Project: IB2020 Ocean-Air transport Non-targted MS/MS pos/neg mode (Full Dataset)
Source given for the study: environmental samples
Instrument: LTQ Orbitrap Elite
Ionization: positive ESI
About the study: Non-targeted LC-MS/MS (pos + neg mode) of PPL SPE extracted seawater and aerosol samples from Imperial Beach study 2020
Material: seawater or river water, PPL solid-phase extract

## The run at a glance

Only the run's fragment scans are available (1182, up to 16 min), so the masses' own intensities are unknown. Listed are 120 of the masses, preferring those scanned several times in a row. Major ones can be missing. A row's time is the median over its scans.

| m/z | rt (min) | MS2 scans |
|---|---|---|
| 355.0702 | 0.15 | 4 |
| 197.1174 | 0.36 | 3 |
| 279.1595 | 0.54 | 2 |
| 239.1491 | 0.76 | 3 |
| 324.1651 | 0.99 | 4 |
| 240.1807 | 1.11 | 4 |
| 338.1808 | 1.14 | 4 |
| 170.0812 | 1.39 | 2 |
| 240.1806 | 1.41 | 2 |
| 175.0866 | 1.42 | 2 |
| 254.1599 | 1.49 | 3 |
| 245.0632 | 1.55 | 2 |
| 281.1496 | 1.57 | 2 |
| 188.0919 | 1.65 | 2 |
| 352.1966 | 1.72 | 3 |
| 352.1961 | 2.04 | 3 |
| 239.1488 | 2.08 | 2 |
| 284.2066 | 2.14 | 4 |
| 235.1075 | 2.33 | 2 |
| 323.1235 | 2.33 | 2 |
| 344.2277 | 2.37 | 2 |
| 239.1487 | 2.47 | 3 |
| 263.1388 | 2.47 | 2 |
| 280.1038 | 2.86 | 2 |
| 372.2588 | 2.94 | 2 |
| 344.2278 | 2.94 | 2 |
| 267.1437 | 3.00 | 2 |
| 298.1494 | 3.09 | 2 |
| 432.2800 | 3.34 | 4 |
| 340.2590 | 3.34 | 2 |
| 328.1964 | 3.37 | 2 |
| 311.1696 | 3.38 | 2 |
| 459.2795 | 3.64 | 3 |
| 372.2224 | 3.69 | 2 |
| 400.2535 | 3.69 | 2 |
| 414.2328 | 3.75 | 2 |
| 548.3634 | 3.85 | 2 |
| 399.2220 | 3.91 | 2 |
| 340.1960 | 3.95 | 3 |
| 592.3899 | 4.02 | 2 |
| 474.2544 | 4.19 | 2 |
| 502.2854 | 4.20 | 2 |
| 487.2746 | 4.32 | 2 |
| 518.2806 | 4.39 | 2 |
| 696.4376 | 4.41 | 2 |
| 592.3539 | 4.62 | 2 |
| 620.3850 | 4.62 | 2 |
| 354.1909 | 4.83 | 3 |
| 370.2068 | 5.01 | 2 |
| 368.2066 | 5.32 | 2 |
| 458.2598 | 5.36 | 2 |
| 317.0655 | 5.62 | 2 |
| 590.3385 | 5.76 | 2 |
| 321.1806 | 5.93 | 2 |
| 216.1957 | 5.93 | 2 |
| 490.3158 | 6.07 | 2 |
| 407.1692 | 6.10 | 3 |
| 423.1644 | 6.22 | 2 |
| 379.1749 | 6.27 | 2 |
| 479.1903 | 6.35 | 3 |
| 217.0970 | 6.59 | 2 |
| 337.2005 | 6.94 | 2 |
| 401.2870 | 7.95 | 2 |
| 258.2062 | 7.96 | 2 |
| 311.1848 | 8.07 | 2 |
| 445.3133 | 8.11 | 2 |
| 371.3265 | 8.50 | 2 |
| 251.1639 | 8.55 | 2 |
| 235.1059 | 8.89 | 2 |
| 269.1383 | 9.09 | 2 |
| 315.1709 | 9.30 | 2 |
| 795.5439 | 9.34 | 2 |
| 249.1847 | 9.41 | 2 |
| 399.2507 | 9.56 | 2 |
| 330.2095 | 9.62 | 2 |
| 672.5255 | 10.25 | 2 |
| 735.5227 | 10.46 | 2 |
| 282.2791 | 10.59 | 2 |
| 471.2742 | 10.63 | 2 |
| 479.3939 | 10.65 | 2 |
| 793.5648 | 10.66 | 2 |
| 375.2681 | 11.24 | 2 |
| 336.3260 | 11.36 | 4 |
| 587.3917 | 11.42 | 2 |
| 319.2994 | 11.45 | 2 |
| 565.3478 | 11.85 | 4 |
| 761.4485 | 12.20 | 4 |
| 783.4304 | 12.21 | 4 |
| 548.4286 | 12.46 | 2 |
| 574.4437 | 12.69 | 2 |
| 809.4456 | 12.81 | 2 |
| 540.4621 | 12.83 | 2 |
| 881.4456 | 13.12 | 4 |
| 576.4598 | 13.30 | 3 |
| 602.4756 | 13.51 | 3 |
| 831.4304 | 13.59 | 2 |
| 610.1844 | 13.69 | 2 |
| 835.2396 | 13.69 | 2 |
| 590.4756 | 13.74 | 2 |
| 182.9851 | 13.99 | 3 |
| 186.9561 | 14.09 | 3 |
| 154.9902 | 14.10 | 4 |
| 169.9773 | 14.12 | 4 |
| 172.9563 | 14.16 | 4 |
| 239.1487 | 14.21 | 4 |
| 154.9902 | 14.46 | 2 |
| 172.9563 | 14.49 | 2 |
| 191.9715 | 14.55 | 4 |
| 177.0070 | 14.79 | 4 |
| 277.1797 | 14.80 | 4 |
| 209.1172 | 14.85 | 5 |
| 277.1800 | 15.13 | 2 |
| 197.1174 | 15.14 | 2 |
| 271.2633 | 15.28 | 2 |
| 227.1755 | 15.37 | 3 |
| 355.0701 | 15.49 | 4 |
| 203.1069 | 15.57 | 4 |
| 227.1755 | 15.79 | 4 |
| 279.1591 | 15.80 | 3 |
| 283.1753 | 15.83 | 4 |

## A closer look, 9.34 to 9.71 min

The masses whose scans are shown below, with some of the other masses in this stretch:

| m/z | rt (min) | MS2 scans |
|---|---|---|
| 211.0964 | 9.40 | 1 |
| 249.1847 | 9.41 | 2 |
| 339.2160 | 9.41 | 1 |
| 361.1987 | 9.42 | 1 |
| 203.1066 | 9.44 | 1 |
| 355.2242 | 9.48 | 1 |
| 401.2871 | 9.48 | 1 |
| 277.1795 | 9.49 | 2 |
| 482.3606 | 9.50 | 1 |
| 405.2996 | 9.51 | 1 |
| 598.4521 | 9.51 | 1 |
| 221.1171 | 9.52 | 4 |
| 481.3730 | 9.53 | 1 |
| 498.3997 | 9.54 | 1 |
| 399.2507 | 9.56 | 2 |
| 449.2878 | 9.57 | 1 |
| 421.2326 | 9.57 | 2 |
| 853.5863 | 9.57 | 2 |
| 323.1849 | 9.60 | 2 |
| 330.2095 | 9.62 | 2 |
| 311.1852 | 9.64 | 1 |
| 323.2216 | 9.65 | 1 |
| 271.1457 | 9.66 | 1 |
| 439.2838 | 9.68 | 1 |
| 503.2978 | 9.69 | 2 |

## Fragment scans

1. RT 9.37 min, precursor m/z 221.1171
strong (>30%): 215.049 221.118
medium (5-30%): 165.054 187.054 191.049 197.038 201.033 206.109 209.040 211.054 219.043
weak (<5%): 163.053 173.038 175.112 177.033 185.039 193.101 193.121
Composition C13H17O3+; not identified further. A better scan would help confirm this.

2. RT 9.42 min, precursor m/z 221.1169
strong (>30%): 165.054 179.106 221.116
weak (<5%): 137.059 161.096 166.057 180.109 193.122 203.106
Composition C13H17O3+; not identified further. Confidence 1.00.

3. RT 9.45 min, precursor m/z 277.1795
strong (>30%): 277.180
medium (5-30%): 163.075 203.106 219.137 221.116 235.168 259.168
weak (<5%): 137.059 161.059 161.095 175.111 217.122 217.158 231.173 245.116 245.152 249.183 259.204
Composition C17H25O3+; not identified further. Confidence 1.00.

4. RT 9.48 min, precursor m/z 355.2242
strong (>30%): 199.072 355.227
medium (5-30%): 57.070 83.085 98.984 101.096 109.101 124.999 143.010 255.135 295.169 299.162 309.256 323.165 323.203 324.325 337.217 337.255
Likely formula C16H35O6P ([M+H]+, ion C16H36O6P+). Confidence 0.94. Likely class: Organic phosphoric acids and derivatives.
Candidates for C16H35O6P [M+H]+, with the chance of each:
  CCCCOCCOP(=O)(OCCCC)OCCOCCCC (in silico) (22%)
  not listed (78%)

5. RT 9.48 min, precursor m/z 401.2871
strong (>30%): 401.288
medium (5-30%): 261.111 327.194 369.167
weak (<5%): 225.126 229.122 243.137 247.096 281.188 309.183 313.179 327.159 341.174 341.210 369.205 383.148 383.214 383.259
Composition C20H42NaO6+; not identified further. This ion alone may not settle the call.

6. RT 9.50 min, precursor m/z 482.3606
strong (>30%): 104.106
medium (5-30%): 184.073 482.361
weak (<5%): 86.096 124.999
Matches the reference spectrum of LPC O-16:0: C24H52NO6P, ion [M+H]+.

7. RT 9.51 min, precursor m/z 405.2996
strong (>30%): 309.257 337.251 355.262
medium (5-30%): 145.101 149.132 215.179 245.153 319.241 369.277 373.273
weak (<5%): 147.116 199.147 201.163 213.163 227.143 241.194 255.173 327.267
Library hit: methyl (3alpha)-3-hydroxy-12-oxocholan-24-oate; C25H40O4; [M+H]+; COC(=O)CCC(C)C1CCC2C3CCC4CC(O)CCC4(C)C3CC(=O)C12C.

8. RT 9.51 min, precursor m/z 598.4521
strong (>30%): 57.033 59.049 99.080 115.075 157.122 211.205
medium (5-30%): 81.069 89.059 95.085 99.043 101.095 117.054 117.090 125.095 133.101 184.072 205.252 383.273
Likely formula C30H60O10 ([M+NH4]+, ion C30H64NO10+). A better scan would help confirm this. Confidence 0.90.
Candidates for C30H60O10 [M+NH4]+, with the chance of each:
  C=CCOCC(C)OCC(C)OCC(C)OCC(C)OCC(C)OCC(C)OCC(C)OCC(C)OCC(C)O (in silico) (7%)
  C=CCOC(C)COC(C)COC(C)COC(C)COC(C)COC(C)COC(C)COC(C)COC(C)CO (in silico) (4%)
  not listed (89%)

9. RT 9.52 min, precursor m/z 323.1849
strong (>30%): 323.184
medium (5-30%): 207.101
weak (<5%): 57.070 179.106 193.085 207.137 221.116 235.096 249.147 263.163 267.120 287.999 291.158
Likely formula C18H26O5 ([M+H]+, ion C18H27O5+). Confidence 0.72.
Candidates for C18H26O5 [M+H]+, with the chance of each:
  methyl 5-acetyl-2,4-dibutoxybenzoate, CCCCOc1cc(OCCCC)c(C(=O)OC)cc1C(C)=O (14%)
  6-O-(4-methoxyphenyl) 1-O-pentyl hexanedioate, CCCCCOC(=O)CCCCC(=O)Oc1ccc(OC)cc1 (5%)
  Nigrospin C, Cc1c(O)cc(O)c2c1C(C)C(C)OC2CC(=O)CC(C)(C)O (5%)
  not listed (76%)

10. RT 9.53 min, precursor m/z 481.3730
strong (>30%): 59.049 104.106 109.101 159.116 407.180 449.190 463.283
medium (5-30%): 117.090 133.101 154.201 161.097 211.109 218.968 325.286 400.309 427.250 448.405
Composition C25H53O8+; not identified further. A better scan would help confirm this.

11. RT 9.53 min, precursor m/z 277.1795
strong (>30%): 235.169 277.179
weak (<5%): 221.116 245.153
Composition C17H25O3+; not identified further. Confidence 0.99.

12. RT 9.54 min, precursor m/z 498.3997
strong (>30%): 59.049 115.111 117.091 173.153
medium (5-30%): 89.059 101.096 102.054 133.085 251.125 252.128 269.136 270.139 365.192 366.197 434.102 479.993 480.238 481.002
Likely formula C25H52O8 ([M+NH4]+, ion C25H56NO8+). Confidence 0.90. Likely class: Organooxygen compounds. A better scan would help confirm this.
Candidates for C25H52O8 [M+NH4]+, with the chance of each:
  CCCCOCC(C)OCC(C)OCC(C)OCC(C)OCC(C)OCC(C)OCC(C)O (34%)
  CCCCOC(C)COC(C)COC(C)COC(C)COC(C)COC(C)COC(C)CO (6%)
  CC(C)COC(C)COC(C)COC(C)COC(C)COC(C)COC(C)COC(C)CO (4%)
  CCC(C)OCC(C)OCC(C)OCC(C)OCC(C)OCC(C)OCC(C)OCC(C)O (3%)
  not listed (53%)

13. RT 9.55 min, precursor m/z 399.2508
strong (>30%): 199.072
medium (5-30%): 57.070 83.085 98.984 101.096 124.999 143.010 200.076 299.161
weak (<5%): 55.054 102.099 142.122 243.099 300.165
Tri(butoxyethyl)phosphate, C18H39O7P, [M+H]+, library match (level 2). SMILES CCCCOCCOP(=O)(OCCOCCCC)OCCOCCCC

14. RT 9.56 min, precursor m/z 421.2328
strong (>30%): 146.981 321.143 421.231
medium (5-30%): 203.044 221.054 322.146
Comes out with scan 13, and together they fit one molecule, C18H39O7P, as [M+H]+ there and [M+Na]+ here. So this ion is probably C18H39NaO7P+.
Candidates for C18H39O7P [M+Na]+, with the chance of each:
  Tri(butoxyethyl)phosphate, CCCCOCCOP(=O)(OCCOCCCC)OCCOCCCC (17%)
  not listed (83%)

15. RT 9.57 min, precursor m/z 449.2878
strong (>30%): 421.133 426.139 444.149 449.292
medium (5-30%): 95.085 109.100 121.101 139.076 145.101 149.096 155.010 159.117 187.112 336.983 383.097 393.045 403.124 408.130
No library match. Formula: undetermined. Fragments with one fitting formula: 149.096 C10H13O+, 121.101 C9H13+, 109.100 C8H13+, 95.085 C7H11+.

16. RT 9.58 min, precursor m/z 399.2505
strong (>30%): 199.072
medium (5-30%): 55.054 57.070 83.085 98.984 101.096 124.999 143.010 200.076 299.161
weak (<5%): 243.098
[M+H]+, C18H39O7P, CCCCOCCOP(=O)(OCCOCCCC)OCCOCCCC, Tri(butoxyethyl)phosphate [level 2] Regioisomers cannot be ruled out by MS2.

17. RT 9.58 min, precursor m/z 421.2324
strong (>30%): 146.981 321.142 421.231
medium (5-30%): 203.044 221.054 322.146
Comes out with scan 13, and together they fit one molecule, C18H39O7P, as [M+H]+ there and [M+Na]+ here. So this ion is probably C18H39NaO7P+.
Candidates for C18H39O7P [M+Na]+, with the chance of each:
  Tri(butoxyethyl)phosphate, CCCCOCCOP(=O)(OCCOCCCC)OCCOCCCC (17%)
  not listed (83%)

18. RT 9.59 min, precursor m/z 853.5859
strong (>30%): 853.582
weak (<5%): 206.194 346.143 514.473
Composition C42H86NaO15+; not identified further. This ion alone may not settle the call.

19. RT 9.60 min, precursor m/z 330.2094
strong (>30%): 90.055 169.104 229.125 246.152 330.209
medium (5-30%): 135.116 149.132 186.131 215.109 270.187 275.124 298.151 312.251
Likely formula C17H31NO3S ([M+H]+, ion C17H32NO3S+). Confidence 0.90.

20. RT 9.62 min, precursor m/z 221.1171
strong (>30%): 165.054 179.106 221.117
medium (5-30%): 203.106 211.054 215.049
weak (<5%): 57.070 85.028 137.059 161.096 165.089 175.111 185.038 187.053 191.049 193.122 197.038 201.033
Composition C13H17O3+; not identified further. Confidence 1.00.

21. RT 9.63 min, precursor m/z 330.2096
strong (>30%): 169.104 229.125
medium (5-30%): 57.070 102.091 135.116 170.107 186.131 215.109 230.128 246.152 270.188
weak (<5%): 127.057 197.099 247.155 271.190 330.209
Likely formula C17H31NO3S ([M+H]+, ion C17H32NO3S+). Confidence 0.92.

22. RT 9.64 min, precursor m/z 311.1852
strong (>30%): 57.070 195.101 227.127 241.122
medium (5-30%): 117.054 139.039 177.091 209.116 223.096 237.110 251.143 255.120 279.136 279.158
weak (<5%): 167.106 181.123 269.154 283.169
Composition C17H27O5+; not identified further. Confidence 0.99.

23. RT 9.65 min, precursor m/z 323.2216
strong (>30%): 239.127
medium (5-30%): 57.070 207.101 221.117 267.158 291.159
Likely formula C19H30O4 ([M+H]+, ion C19H31O4+). Confidence 0.84.

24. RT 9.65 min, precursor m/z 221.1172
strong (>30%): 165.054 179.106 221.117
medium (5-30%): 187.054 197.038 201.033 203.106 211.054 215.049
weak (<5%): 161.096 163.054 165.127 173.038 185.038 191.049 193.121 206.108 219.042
Composition C13H17O3+; not identified further. Confidence 1.00.

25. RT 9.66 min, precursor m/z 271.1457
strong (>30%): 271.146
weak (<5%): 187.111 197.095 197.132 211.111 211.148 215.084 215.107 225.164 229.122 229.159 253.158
Likely calcium adduct ion: CaC13H24N2Na+. Confidence 0.50.

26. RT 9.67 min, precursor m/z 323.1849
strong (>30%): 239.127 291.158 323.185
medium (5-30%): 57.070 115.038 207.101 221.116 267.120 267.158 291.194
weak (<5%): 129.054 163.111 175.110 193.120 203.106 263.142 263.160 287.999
Ion formula probably C18H27O5+. Confidence 0.84.
Candidates for C18H26O5 [M+H]+, with the chance of each:
  COC(=O)CCCC=CCC1=CC(OC2CCCCO2)CC1=O (19%)
  COC(=O)CCCCCCC1=CC(OC2CCCCO2)=CC1=O (10%)
  not listed (71%)

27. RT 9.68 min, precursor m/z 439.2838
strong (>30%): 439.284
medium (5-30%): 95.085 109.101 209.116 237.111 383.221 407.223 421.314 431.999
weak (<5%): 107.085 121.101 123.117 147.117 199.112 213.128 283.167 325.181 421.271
Ion formula probably C28H39O4+. Confidence 0.67.

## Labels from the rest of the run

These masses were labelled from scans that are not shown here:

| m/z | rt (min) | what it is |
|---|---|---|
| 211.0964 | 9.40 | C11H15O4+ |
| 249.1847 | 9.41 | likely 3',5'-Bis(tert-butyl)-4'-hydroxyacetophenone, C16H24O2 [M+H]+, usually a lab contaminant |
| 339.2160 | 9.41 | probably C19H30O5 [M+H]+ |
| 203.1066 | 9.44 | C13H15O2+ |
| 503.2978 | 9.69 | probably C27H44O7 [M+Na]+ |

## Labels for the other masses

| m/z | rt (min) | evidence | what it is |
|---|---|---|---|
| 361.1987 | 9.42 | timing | probably [M+Na]+ of the molecule that gives 339.2160 (C19H30O5) |
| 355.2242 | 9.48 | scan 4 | probably C16H35O6P [M+H]+ |
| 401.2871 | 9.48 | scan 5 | probably C20H42NaO6+ |
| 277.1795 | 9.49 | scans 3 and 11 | C17H25O3+ |
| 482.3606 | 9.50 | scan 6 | putatively LPC O-16:0, C24H52NO6P [M+H]+ |
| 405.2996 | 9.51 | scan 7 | putatively methyl (3alpha)-3-hydroxy-12-oxocholan-24-oate, C25H40O4 [M+H]+ |
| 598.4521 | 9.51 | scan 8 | probably C30H60O10 [M+NH4]+ |
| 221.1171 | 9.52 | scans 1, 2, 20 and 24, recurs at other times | probably C13H17O3+ (perhaps background, or a peak's tail) |
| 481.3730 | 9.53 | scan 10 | probably C25H53O8+ |
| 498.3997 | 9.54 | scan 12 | probably C25H52O8 [M+NH4]+ |
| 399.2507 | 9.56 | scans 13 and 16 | putatively Tri(butoxyethyl)phosphate, C18H39O7P [M+H]+, usually a lab contaminant |
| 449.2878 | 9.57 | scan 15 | unassigned |
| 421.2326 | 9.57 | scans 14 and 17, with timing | probably [M+Na]+ of the molecule that gives 399.2507 (putatively Tri(butoxyethyl)phosphate), usually a lab contaminant |
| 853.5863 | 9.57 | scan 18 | probably C42H86NaO15+ |
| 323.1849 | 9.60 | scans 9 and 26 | probably C18H26O5 [M+H]+ |
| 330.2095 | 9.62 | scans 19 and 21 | probably C17H31NO3S [M+H]+ |
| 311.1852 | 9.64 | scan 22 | C17H27O5+ |
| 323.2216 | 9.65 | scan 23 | probably C19H30O4 [M+H]+ |
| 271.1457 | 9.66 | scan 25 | probably a calcium adduct ion |
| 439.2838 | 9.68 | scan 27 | tentatively C28H39O4+ |

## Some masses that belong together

- At 9.41 min, 2 masses probably come from one molecule, C19H30O5: 339.2160 [M+H]+ and 361.1987 [M+Na]+.
- At 9.56 min, 2 masses probably come from one molecule, putatively Tri(butoxyethyl)phosphate (C18H39O7P), usually a lab contaminant: 399.2507 [M+H]+ and 421.2326 [M+Na]+.